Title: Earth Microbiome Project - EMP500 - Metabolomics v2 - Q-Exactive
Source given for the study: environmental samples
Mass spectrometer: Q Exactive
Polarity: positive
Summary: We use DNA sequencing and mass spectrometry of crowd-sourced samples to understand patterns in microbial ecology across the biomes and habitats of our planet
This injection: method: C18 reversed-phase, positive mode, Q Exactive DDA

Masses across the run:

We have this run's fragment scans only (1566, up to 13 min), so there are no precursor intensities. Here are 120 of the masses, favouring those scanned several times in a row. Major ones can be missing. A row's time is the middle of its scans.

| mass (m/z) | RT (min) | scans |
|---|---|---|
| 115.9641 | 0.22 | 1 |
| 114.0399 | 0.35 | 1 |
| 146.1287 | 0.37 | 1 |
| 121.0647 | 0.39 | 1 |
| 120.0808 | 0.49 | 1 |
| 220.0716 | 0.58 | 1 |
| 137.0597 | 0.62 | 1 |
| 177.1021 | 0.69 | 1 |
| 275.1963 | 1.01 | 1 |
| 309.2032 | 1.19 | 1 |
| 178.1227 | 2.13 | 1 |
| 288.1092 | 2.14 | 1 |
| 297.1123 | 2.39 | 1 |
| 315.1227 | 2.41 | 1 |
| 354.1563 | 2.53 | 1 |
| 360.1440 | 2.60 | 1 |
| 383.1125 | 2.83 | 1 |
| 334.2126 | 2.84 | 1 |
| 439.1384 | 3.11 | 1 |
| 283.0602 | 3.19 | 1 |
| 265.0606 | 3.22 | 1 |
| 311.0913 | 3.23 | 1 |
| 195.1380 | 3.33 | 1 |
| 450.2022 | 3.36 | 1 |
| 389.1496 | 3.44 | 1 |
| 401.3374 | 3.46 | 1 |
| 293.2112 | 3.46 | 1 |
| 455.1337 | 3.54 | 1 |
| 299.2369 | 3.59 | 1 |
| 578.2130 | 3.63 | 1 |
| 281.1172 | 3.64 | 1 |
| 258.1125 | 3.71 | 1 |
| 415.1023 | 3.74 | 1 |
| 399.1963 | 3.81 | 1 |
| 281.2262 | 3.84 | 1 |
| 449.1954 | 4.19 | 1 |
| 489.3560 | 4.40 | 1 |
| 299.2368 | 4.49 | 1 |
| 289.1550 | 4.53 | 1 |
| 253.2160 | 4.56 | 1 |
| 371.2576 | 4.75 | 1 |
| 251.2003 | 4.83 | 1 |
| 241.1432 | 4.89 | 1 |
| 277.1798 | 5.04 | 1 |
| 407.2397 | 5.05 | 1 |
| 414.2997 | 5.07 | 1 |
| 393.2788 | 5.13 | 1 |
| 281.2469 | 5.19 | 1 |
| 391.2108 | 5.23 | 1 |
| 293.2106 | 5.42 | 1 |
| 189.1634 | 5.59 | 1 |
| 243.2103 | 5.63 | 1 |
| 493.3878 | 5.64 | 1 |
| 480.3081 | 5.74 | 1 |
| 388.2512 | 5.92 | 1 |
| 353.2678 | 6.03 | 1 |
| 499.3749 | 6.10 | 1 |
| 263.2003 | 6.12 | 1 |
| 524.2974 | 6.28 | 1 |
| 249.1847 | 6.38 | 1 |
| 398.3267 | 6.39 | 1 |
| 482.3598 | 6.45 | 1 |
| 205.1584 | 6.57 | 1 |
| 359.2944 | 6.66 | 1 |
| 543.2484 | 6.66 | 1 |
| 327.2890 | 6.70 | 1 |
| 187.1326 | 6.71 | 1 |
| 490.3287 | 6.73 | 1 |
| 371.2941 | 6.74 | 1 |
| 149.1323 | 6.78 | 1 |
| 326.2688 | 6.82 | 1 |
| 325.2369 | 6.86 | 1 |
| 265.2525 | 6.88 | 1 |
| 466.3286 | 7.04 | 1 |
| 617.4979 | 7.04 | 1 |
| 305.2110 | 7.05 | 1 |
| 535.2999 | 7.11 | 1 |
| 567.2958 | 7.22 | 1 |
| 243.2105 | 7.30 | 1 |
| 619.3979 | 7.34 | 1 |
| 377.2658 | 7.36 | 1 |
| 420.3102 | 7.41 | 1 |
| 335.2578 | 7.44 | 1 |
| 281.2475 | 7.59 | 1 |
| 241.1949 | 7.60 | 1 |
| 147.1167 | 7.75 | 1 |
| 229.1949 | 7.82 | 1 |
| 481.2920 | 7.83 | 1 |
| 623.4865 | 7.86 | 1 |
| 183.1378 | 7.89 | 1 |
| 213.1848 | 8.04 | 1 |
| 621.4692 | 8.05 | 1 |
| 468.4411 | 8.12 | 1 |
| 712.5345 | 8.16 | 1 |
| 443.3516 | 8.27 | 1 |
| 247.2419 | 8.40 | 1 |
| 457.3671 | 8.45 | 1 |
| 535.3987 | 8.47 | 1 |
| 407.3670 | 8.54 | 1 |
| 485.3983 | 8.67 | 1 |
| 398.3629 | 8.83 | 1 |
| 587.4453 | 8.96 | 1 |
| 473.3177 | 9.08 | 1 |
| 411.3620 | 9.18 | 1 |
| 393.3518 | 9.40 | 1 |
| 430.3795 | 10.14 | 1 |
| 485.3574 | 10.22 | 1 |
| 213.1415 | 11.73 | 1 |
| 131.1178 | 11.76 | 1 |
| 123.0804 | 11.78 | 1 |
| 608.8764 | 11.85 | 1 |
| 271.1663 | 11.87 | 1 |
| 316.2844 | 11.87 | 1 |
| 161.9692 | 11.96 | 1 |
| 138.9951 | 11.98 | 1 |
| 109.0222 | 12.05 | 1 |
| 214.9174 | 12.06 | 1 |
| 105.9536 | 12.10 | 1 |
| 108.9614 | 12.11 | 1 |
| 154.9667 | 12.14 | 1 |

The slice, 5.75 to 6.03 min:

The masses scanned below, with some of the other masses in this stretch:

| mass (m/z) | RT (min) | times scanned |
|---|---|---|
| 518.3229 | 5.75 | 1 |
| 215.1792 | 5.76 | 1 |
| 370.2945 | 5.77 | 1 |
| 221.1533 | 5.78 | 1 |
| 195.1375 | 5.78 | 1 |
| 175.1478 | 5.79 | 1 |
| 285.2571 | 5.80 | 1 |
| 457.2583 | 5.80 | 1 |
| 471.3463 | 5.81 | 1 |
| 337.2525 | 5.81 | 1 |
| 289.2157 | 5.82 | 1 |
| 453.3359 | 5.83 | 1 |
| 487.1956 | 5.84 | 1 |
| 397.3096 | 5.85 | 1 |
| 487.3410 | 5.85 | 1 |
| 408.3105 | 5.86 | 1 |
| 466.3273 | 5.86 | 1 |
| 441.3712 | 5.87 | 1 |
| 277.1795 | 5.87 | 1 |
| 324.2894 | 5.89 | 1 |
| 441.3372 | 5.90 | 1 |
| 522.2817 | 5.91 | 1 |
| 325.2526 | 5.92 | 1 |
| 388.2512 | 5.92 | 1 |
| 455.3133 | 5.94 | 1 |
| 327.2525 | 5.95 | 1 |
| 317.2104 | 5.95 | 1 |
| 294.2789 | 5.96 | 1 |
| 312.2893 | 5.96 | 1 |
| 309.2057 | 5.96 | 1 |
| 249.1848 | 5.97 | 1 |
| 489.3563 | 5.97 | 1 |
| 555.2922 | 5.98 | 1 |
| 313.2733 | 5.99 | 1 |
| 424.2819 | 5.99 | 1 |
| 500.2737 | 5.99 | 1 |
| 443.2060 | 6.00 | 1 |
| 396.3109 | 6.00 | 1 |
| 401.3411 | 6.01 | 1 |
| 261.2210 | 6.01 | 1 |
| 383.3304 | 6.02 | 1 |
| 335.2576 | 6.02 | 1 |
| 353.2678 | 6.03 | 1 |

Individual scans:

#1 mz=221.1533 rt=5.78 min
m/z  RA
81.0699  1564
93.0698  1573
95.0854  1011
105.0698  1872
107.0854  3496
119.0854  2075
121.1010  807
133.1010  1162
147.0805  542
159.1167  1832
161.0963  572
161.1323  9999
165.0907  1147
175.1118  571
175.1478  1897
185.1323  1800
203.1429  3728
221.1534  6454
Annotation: Level 3: related to the [M+H-H2O]+ ion of Walleminone, C=C1CC(O)C(O)C(C)C(=O)CC2C1CC2(C)C, with -CH2 (-14.0157 Da). That gives C14H21O2+. The link is tentative.
Annotated peaks:
  221.1534: precursor
  203.1429: C14H19O+ loss of H2O
  185.1323: C14H17+ loss of 2 H2O
  175.1478: C13H19+ loss of CH2O2
  175.1118: C12H15O+ loss of C2H6O
  165.0907: C10H13O2+ loss of C4H8
  161.1323: C12H17+ loss of C2H4O2
  161.0963: C11H13O+ loss of C3H8O
  159.1167: C12H15+ loss of C2H6O2
  147.0805: C10H11O+ loss of C4H10O
  119.0854: C9H11+ loss of C5H10O2
  107.0854: C8H11+ loss of C6H10O2
  105.0698: C8H9+ loss of C6H12O2
  95.0854: C7H11+ loss of C7H10O2
  93.0698: C7H9+ loss of C7H12O2
  81.0699: C6H9+ loss of C8H12O2

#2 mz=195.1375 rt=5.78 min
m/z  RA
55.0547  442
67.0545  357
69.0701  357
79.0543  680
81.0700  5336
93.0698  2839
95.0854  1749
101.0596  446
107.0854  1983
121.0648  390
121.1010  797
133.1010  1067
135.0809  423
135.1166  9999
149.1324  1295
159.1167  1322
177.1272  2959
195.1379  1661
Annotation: Ion formula C12H19O2+; adduct and structure open. Confidence 1.00.
Annotated peaks:
  195.1379: precursor
  177.1272: C12H17O+ loss of H2O
  159.1167: C12H15+ loss of 2 H2O
  135.0809: C9H11O+ loss of C3H8O
  107.0854: C8H11+ loss of C4H8O2
  101.0596: C5H9O2+ loss of C7H10
  95.0854: C7H11+ loss of C5H8O2
  93.0698: C7H9+ loss of C5H10O2
  81.0700: C6H9+ loss of C6H10O2
  79.0543: C6H7+ loss of C6H12O2
  55.0547: C4H7+ loss of C8H12O2

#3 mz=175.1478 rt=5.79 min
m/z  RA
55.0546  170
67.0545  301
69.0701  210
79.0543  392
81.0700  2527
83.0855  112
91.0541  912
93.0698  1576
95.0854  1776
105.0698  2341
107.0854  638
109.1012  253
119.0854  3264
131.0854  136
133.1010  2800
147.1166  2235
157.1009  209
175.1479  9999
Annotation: Ion formula C13H19+; adduct and structure open. Confidence 1.00.
Annotated peaks:
  175.1479: precursor
  131.0854: C10H11+ loss of C3H8
  119.0854: C9H11+ loss of C4H8
  109.1012: C8H13+ loss of C5H6
  107.0854: C8H11+ loss of C5H8
  105.0698: C8H9+ loss of C5H10
  95.0854: C7H11+ loss of C6H8
  93.0698: C7H9+ loss of C6H10
  91.0541: C7H7+ loss of C6H12
  81.0700: C6H9+ loss of C7H10
  79.0543: C6H7+ loss of C7H12
  69.0701: C5H9+ loss of C8H10
  67.0545: C5H7+ loss of C8H12
  55.0546: C4H7+ loss of C9H12

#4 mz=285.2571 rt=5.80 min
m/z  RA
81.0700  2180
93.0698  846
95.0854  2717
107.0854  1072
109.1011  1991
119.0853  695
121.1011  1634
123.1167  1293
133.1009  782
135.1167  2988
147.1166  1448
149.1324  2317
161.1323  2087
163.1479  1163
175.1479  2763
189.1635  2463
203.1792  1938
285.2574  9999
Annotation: Ion formula C21H33+; adduct and structure open. Confidence 1.00.
Annotated peaks:
  285.2574: precursor
  203.1792: C15H23+ loss of C6H10
  189.1635: C14H21+ loss of C7H12
  175.1479: C13H19+ loss of C8H14
  163.1479: C12H19+ loss of C9H14
  161.1323: C12H17+ loss of C9H16
  119.0853: C9H11+ loss of C12H22
  109.1011: C8H13+ loss of C13H20
  107.0854: C8H11+ loss of C13H22
  95.0854: C7H11+ loss of C14H22
  93.0698: C7H9+ loss of C14H24
  81.0700: C6H9+

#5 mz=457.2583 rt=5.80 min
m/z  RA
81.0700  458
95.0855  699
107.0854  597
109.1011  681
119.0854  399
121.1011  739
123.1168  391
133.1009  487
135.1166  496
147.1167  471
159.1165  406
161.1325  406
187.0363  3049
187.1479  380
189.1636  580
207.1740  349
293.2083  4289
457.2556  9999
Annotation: Ion formula C27H37O6+; adduct and structure open. Another ion of the same compound would help confirm this.

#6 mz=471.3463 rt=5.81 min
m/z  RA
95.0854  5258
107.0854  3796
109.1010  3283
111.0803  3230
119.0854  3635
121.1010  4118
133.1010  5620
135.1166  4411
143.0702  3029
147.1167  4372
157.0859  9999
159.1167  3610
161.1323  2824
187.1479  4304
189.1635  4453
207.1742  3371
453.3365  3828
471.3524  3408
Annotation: Ion formula C30H47O4+; adduct and structure open. Confidence 0.99.
Annotated peaks:
  453.3365: C30H45O3+ loss of H2O
  207.1742: C14H23O+
  189.1635: C14H21+
  187.1479: C14H19+
  161.1323: C12H17+
  159.1167: C12H15+
  157.0859: C8H13O3+
  143.0702: C7H11O3+
  119.0854: C9H11+
  111.0803: C7H11O+
  109.1010: C8H13+
  107.0854: C8H11+
  95.0854: C7H11+

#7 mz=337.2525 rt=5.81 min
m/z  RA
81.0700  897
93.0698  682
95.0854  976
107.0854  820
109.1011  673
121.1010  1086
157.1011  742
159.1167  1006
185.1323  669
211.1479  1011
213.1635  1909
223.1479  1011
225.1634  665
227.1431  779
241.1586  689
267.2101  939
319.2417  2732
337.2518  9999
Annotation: Ion formula C24H33O+; adduct and structure open. Confidence 0.99.
Annotated peaks:
  337.2518: precursor
  319.2417: C24H31+ loss of H2O
  267.2101: C20H27+ loss of C4H6O
  241.1586: C17H21O+ loss of C7H12
  227.1431: C16H19O+ loss of C8H14
  225.1634: C17H21+ loss of C7H12O
  223.1479: C17H19+ loss of C7H14O
  213.1635: C16H21+ loss of C8H12O
  211.1479: C16H19+ loss of C8H14O
  185.1323: C14H17+ loss of C10H16O
  159.1167: C12H15+ loss of C12H18O
  157.1011: C12H13+ loss of C12H20O
  109.1011: C8H13+
  107.0854: C8H11+
  95.0854: C7H11+
  93.0698: C7H9+
  81.0700: C6H9+

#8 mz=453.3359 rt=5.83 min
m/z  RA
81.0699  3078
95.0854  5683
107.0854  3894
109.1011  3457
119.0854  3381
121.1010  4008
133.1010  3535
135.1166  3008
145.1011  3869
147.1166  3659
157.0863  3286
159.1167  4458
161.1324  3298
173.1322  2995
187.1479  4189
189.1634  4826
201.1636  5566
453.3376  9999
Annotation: [M+H-H2O]+ of C30H46O4; a weak lead is C=C(C)C1CCC2(C(=O)O)CCC3(C)C(CCC4C5(C)CCC(=O)C(C)(C)C5C(O)CC43C)C12 or something close to it. Confidence 0.54.
Annotated peaks:
  453.3376: precursor
  201.1636: C15H21+
  189.1634: C14H21+
  187.1479: C14H19+
  173.1322: C13H17+
  161.1324: C12H17+
  159.1167: C12H15+
  157.0863: C8H13O3+
  145.1011: C11H13+
  119.0854: C9H11+
  109.1011: C8H13+
  107.0854: C8H11+
  95.0854: C7H11+
  81.0699: C6H9+
Possible structures (probability):
  C=C(C)C1CCC2(C(=O)O)CCC3(C)C(CCC4C5(C)CCC(=O)C(C)(C)C5C(O)CC43C)C12 as [M+H-H2O]+, p=0.27
  CC(C)C1C2CC3(CCC4(C)C(=CCC5C6(C)CCC(=O)C(C)(C)C6CCC54C)C13)C(=O)O2 as [M+H]+, p=0.04
  something else, p=0.69

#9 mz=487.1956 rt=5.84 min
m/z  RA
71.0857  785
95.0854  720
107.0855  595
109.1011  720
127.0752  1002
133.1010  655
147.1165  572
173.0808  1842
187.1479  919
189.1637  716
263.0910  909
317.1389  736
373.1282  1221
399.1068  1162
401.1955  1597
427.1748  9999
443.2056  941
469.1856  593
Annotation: [M+H]+ of C26H30O9. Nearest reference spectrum 3-Hydroxyphysodic acid, CCCCCC(=O)Cc1cc(O)c(O)c2c1C(=O)Oc1cc(O)c(C(=O)O)c(CCCCC)c1O2; the fit is partial, so an isomer is as likely.
Annotated peaks:
  469.1856: C26H29O8+ loss of H2O
  443.2056: C25H31O7+ loss of CO2
  427.1748: C24H27O7+ loss of C2H4O2
  401.1955: C23H29O6+ loss of C3H2O3
  399.1068: C21H19O8+ loss of C5H12O
  373.1282: C20H21O7+ loss of C6H10O2
  317.1389: C18H21O5+ loss of C8H10O4
  263.0910: C14H15O5+
  107.0855: C8H11+
  95.0854: C7H11+
  71.0857: C5H11+

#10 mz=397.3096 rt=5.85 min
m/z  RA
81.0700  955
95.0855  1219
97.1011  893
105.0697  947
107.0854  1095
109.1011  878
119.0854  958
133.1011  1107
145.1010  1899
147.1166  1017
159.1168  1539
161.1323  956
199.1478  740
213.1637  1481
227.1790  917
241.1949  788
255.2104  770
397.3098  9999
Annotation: Ion formula C27H41O2+; adduct and structure open. Confidence 1.00.
Annotated peaks:
  397.3098: precursor
  255.2104: C19H27+ loss of C8H14O2
  241.1949: C18H25+ loss of C9H16O2
  227.1790: C17H23+ loss of C10H18O2
  213.1637: C16H21+ loss of C11H20O2
  199.1478: C15H19+ loss of C12H22O2
  161.1323: C12H17+
  159.1168: C12H15+
  145.1010: C11H13+
  119.0854: C9H11+
  109.1011: C8H13+
  107.0854: C8H11+
  105.0697: C8H9+
  97.1011: C7H13+
  95.0855: C7H11+
  81.0700: C6H9+

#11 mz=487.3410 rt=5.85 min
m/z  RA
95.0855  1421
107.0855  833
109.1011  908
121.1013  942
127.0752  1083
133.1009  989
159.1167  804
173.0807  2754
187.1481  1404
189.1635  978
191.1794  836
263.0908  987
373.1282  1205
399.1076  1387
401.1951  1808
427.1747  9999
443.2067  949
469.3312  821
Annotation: Best ion formula, uncertain: C30H47O5+. Much of the strong signal is not assigned to this ion.

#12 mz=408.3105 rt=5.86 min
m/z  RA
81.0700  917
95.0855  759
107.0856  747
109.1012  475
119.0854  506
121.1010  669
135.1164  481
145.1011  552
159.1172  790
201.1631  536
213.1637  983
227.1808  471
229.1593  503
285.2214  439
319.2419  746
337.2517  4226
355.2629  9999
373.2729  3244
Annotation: Ion formula C24H42NO4+; adduct and structure open. Confidence 1.00.
Annotated peaks:
  373.2729: C24H37O3+ loss of H2O + NH3
  355.2629: C24H35O2+ loss of 2 H2O + NH3
  337.2517: C24H33O+
  319.2419: C24H31+
  213.1637: C16H21+
  201.1631: C15H21+
  159.1172: C12H15+
  145.1011: C11H13+
  119.0854: C9H11+
  109.1012: C8H13+
  107.0856: C8H11+
  95.0855: C7H11+
  81.0700: C6H9+

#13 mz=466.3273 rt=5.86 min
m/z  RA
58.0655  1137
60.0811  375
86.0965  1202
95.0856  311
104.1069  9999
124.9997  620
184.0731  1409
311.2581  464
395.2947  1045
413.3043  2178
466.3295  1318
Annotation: A weak lead: LPC O-15:1, C23H48NO6P, [M+H]+. Confidence 0.65.
Annotated peaks:
  466.3295: precursor
  311.2581: C19H35O3+
  184.0731: C5H15NO4P+
  124.9997: C2H6O4P+
  104.1069: C5H14NO+
  86.0965: C5H12N+
  58.0655: C3H8N+

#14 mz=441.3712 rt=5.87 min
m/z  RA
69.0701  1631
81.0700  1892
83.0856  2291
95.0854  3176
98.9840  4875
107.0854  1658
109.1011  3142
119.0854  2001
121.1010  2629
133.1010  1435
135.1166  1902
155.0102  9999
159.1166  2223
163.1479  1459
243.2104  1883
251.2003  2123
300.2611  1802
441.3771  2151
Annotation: Ion formula C30H49O2+; adduct and structure open. Confidence 0.99.
Annotated peaks:
  441.3771: precursor
  251.2003: C16H27O2+ loss of C14H22
  243.2104: C18H27+ loss of C12H22O2
  163.1479: C12H19+
  159.1166: C12H15+
  119.0854: C9H11+
  109.1011: C8H13+
  107.0854: C8H11+
  95.0854: C7H11+
  83.0856: C6H11+
  81.0700: C6H9+
  69.0701: C5H9+

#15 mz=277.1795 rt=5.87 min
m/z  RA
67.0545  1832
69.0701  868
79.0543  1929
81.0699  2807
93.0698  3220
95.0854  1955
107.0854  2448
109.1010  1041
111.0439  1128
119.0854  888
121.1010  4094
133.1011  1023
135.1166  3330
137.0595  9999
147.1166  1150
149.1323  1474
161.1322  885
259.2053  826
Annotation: Ion formula C17H25O3+; adduct and structure open. Confidence 1.00.
Annotated peaks:
  161.1322: C12H17+ loss of C5H8O3
  137.0595: C8H9O2+ loss of C9H16O
  119.0854: C9H11+ loss of C8H14O3
  111.0439: C6H7O2+ loss of C11H18O
  109.1010: C8H13+ loss of C9H12O3
  107.0854: C8H11+ loss of C9H14O3
  95.0854: C7H11+ loss of C10H14O3
  93.0698: C7H9+ loss of C10H16O3
  81.0699: C6H9+ loss of C11H16O3
  79.0543: C6H7+ loss of C11H18O3
  69.0701: C5H9+
  67.0545: C5H7+
Possible structures for C17H24O3 [M+H]+ (probability):
  shogaol, CCCCCC=CC(=O)CCc1ccc(O)c(OC)c1, p=0.17
  something else, p=0.83

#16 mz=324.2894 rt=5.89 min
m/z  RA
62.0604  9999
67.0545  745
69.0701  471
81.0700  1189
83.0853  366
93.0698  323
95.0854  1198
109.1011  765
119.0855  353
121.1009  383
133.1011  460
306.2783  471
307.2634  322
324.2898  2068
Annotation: [M+H]+ of NAE 18:2, C20H37NO2. Confidence 0.99.
Annotated peaks:
  324.2898: precursor
  306.2783: C20H36NO+ loss of H2O
  109.1011: C8H13+
  95.0854: C7H11+
  81.0700: C6H9+
  69.0701: C5H9+
  67.0545: C5H7+
  62.0604: C2H8NO+

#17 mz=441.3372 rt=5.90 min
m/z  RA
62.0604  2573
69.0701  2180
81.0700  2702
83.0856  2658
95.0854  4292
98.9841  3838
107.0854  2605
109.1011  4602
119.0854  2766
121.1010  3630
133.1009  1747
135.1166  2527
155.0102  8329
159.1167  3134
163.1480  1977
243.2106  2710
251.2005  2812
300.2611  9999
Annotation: Best ion formula, uncertain: C29H45O3+. This scan alone may not settle the call. Confidence 0.77.
Annotated peaks:
  251.2005: C16H27O2+ loss of C13H18O
  243.2106: C18H27+ loss of C11H18O3
  163.1480: C12H19+
  159.1167: C12H15+
  119.0854: C9H11+
  109.1011: C8H13+
  107.0854: C8H11+
  95.0854: C7H11+
  83.0856: C6H11+
  81.0700: C6H9+
  69.0701: C5H9+

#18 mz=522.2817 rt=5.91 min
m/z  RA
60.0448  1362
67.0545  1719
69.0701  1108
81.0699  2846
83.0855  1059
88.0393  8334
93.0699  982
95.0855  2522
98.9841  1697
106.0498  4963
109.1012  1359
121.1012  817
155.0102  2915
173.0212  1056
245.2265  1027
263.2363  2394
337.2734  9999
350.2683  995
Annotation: A weak lead: LPS 18:2, C24H44NO9P, [M+H]+. Confidence 0.66.
Annotated peaks:
  350.2683: C21H36NO3+ loss of C3H9O6P
  337.2734: C21H37O3+ loss of C3H8NO6P
  263.2363: C18H31O+
  245.2265: C18H29+
  173.0212: C3H10O6P+
  155.0102: C3H8O5P+
  109.1012: C8H13+
  106.0498: C3H8NO3+
  98.9841: H4O4P+
  95.0855: C7H11+
  93.0699: C7H9+
  88.0393: C3H6NO2+
  83.0855: C6H11+
  81.0699: C6H9+
  69.0701: C5H9+
  67.0545: C5H7+
  60.0448: C2H6NO+

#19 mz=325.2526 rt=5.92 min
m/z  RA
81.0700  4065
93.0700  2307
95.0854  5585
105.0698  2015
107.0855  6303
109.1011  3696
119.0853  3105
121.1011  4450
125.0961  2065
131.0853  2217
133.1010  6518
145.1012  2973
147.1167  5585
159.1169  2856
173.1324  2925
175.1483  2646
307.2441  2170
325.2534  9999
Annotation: Best ion formula, uncertain: C23H33O+. Confidence 0.90.
Annotated peaks:
  325.2534: precursor
  175.1483: C13H19+ loss of C10H14O
  173.1324: C13H17+ loss of C10H16O
  159.1169: C12H15+ loss of C11H18O
  145.1012: C11H13+ loss of C12H20O
  131.0853: C10H11+ loss of C13H22O
  125.0961: C8H13O+
  119.0853: C9H11+
  109.1011: C8H13+
  107.0855: C8H11+
  105.0698: C8H9+
  95.0854: C7H11+
  93.0700: C7H9+
  81.0700: C6H9+

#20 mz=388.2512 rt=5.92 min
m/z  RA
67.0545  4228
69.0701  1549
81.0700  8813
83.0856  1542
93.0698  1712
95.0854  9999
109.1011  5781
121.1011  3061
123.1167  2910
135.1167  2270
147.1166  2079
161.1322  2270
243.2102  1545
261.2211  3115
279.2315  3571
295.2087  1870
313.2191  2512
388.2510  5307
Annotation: Best ion formula, uncertain: C20H38NO4S+. Confidence 0.53.
Annotated peaks:
  388.2510: precursor
  313.2191: C18H33O2S+ loss of C2H5NO2
  295.2087: C18H31OS+ loss of C2H7NO3
  279.2315: C18H31O2+ loss of C2H7NO2S
  261.2211: C18H29O+
  243.2102: C18H27+
  161.1322: C12H17+
  109.1011: C8H13+
  95.0854: C7H11+
  93.0698: C7H9+
  83.0856: C6H11+
  81.0700: C6H9+
  69.0701: C5H9+
  67.0545: C5H7+

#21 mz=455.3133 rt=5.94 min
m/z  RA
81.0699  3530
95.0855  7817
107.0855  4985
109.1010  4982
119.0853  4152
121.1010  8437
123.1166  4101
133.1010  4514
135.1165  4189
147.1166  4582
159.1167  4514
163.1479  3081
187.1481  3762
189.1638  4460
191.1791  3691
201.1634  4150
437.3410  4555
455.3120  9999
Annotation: Best ion formula, uncertain: C27H44NaO4+. Confidence 0.66.
Annotated peaks:
  455.3120: precursor
  201.1634: C15H21+
  191.1791: C14H23+
  189.1638: C14H21+
  187.1481: C14H19+
  163.1479: C12H19+
  159.1167: C12H15+
  119.0853: C9H11+
  109.1010: C8H13+
  107.0855: C8H11+
  95.0855: C7H11+
  81.0699: C6H9+

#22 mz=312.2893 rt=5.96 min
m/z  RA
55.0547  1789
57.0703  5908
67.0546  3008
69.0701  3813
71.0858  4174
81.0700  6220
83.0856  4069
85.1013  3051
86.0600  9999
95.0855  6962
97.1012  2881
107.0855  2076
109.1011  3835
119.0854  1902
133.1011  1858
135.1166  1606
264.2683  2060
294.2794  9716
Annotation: A weak lead: SPB 19:2;O2, C19H37NO2, [M+H]+. Confidence 0.86.
Annotated peaks:
  294.2794: C19H36NO+ loss of H2O
  264.2683: C18H34N+ loss of CH4O2
  119.0854: C9H11+
  109.1011: C8H13+
  107.0855: C8H11+
  97.1012: C7H13+
  95.0855: C7H11+
  86.0600: C4H8NO+
  85.1013: C6H13+
  83.0856: C6H11+
  81.0700: C6H9+
  71.0858: C5H11+
  69.0701: C5H9+
  67.0546: C5H7+
  57.0703: C4H9+
  55.0547: C4H7+

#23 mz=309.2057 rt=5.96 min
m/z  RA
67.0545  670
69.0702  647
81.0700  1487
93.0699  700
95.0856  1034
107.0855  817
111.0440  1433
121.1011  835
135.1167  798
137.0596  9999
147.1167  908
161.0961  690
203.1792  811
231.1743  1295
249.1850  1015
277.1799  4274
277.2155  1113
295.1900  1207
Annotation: C18H29O4+; most likely C18H28O4 as [M+H]+. No structure assigned. Confidence 0.78.
Annotated peaks:
  295.1900: C17H27O4+ loss of CH2
  277.1799: C17H25O3+ loss of CH4O
  249.1850: C16H25O2+ loss of C2H4O2
  231.1743: C16H23O+ loss of C2H6O3
  203.1792: C15H23+ loss of C3H6O4
  161.0961: C11H13O+ loss of C7H16O3
  137.0596: C8H9O2+ loss of C10H20O2
  111.0440: C6H7O2+ loss of C12H22O2
  107.0855: C8H11+
  95.0856: C7H11+
  93.0699: C7H9+
  81.0700: C6H9+
  69.0702: C5H9+
  67.0545: C5H7+

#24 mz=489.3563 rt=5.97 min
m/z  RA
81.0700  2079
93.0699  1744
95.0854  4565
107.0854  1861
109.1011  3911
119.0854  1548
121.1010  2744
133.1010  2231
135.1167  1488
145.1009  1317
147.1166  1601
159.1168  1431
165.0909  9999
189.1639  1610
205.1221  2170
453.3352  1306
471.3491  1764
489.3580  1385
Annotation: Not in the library, but it fragments like a known compound (CC(=CCCC(C)C1CCC2(C)C3=CCC4C(C)(C)C(=O)CCC4(C)C3CCC12C)C(=O)O) offset by +34.0055 = +H2O2. Ion C30H49O5+, neutral C30H48O5. Treat the relationship as a lead only.
Annotated peaks:
  489.3580: precursor
  205.1221: C13H17O2+
  189.1639: C14H21+
  165.0909: C10H13O2+
  159.1168: C12H15+
  145.1009: C11H13+
  119.0854: C9H11+
  109.1011: C8H13+
  107.0854: C8H11+
  95.0854: C7H11+
  93.0699: C7H9+
  81.0700: C6H9+

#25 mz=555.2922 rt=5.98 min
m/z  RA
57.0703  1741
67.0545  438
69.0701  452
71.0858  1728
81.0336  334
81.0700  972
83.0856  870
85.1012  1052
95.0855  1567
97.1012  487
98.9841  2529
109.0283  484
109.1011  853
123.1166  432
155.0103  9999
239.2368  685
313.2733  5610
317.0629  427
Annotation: Likely the lipid LPI 16:0 (C25H49O12P, [M+H-H2O]+). Confidence 0.83.
Annotated peaks:
  317.0629: C9H18O10P+
  313.2733: C19H37O3+
  239.2368: C16H31O+
  155.0103: C3H8O5P+
  109.1011: C8H13+
  109.0283: C6H5O2+
  98.9841: H4O4P+
  97.1012: C7H13+
  95.0855: C7H11+
  85.1012: C6H13+
  83.0856: C6H11+
  81.0700: C6H9+
  71.0858: C5H11+
  69.0701: C5H9+
  67.0545: C5H7+
  57.0703: C4H9+

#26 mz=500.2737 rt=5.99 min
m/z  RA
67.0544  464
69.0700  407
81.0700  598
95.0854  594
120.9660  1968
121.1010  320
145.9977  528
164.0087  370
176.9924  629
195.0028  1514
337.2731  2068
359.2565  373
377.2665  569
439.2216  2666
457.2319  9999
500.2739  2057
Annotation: A weak lead: LPE 18:2, C23H44NO7P, [M+Na]+. Confidence 0.53.
Annotated peaks:
  500.2739: precursor
  457.2319: C21H39NaO7P+ loss of C2H5N
  439.2216: C21H37NaO6P+ loss of C2H7NO
  377.2665: C21H38NaO4+ loss of C2H6NO3P
  337.2731: C21H37O3+ loss of C2H7NNaO4P
  195.0028: C3H9NaO6P+
  176.9924: C3H7NaO5P+
  145.9977: C2H6NNaO3P+
  95.0854: C7H11+
  81.0700: C6H9+
  69.0700: C5H9+
  67.0544: C5H7+

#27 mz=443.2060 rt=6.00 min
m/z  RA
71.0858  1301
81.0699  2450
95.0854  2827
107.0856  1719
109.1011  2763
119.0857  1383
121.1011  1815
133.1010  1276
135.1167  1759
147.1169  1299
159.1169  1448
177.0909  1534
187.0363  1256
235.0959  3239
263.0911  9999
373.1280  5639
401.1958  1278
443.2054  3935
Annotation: Best ion formula, uncertain: C25H31O7+. Confidence 0.76.
Annotated peaks:
  443.2054: precursor
  401.1958: C23H29O6+ loss of C2H2O
  373.1280: C20H21O7+ loss of C5H10
  263.0911: C14H15O5+ loss of C11H16O2
  235.0959: C13H15O4+
  177.0909: C11H13O2+
  159.1169: C12H15+
  119.0857: C9H11+
  109.1011: C8H13+
  107.0856: C8H11+
  95.0854: C7H11+
  81.0699: C6H9+
  71.0858: C5H11+

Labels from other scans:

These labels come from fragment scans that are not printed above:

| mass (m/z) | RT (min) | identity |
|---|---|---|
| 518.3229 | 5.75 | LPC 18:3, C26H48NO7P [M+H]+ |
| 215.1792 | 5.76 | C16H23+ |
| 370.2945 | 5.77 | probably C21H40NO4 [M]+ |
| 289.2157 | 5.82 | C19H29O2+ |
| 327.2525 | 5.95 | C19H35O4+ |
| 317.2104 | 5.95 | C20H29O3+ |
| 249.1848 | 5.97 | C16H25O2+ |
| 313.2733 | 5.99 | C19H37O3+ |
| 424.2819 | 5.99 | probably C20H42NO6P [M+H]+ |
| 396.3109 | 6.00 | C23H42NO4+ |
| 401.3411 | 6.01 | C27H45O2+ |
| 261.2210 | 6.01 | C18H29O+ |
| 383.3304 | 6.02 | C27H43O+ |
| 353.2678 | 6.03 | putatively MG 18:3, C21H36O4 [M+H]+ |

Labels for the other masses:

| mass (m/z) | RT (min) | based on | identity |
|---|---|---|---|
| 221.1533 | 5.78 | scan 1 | C14H21O2+ |
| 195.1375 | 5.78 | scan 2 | C12H19O2+ |
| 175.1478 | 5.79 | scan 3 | C13H19+ |
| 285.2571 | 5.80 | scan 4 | C21H33+ |
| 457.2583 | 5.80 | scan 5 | probably C27H37O6+ |
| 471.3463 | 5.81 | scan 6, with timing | probably [M+H]+ of the molecule that gives 453.3359 (C30H46O4) |
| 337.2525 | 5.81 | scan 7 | C24H33O+ |
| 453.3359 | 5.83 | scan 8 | tentatively C=C(C)C1CCC2(C(=O)O)CCC3(C)C(CCC4C5(C)CCC(=O)C(C)(C)C5C(O)CC43C)C12 or an isomer, C30H46O4 [M+H-H2O]+ |
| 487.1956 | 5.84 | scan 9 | tentatively 3-Hydroxyphysodic acid or an isomer, C26H30O9 [M+H]+ |
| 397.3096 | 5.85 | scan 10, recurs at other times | C27H41O2+ (perhaps background, or a peak's tail) |
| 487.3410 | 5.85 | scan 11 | tentatively C30H47O5+ (the spectrum may be mixed) |
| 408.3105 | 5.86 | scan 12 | C24H42NO4+ |
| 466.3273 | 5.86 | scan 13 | tentatively LPC O-15:1, C23H48NO6P [M+H]+ |
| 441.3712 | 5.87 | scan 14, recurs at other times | C30H49O2+ (perhaps background, or a peak's tail) |
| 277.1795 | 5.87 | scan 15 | C17H25O3+ |
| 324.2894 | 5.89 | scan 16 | NAE 18:2, C20H37NO2 [M+H]+ |
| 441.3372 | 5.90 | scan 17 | tentatively C29H45O3+ |
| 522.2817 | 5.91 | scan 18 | tentatively LPS 18:2, C24H44NO9P [M+H]+ |
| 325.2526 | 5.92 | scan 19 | tentatively C23H33O+ |
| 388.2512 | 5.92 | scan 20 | tentatively C20H38NO4S+ |
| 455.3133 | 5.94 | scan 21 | tentatively C27H44NaO4+ |
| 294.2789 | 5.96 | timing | probably [M+H-H2O]+ of the molecule that gives 312.2893 (tentatively SPB 19:2;O2) |
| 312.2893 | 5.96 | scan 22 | tentatively SPB 19:2;O2, C19H37NO2 [M+H]+ |
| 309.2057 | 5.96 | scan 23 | probably C18H28O4 [M+H]+ |
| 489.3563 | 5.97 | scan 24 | C30H49O5+ |
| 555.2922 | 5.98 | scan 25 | likely LPI 16:0, C25H49O12P [M+H-H2O]+ |
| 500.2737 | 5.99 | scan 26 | tentatively LPE 18:2, C23H44NO7P [M+Na]+ |
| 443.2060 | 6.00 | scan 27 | tentatively C25H31O7+ |
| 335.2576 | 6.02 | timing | probably [M+H-H2O]+ of the molecule that gives 353.2678 (putatively MG 18:3) |

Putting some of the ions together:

- At 5.83 min, 2 masses probably come from one molecule, tentatively C=C(C)C1CCC2(C(=O)O)CCC3(C)C(CCC4C5(C)CCC(=O)C(C)(C)C5C(O)CC43C)C12 or an isomer (C30H46O4): 453.3359 [M+H-H2O]+ and 471.3463 [M+H]+.
- At 5.96 min, 2 masses probably come from one molecule, tentatively SPB 19:2;O2 (C19H37NO2): 312.2893 [M+H]+ and 294.2789 [M+H-H2O]+.
- At 6.03 min, 2 masses probably come from one molecule, putatively MG 18:3 (C21H36O4): 353.2678 [M+H]+ and 335.2576 [M+H-H2O]+.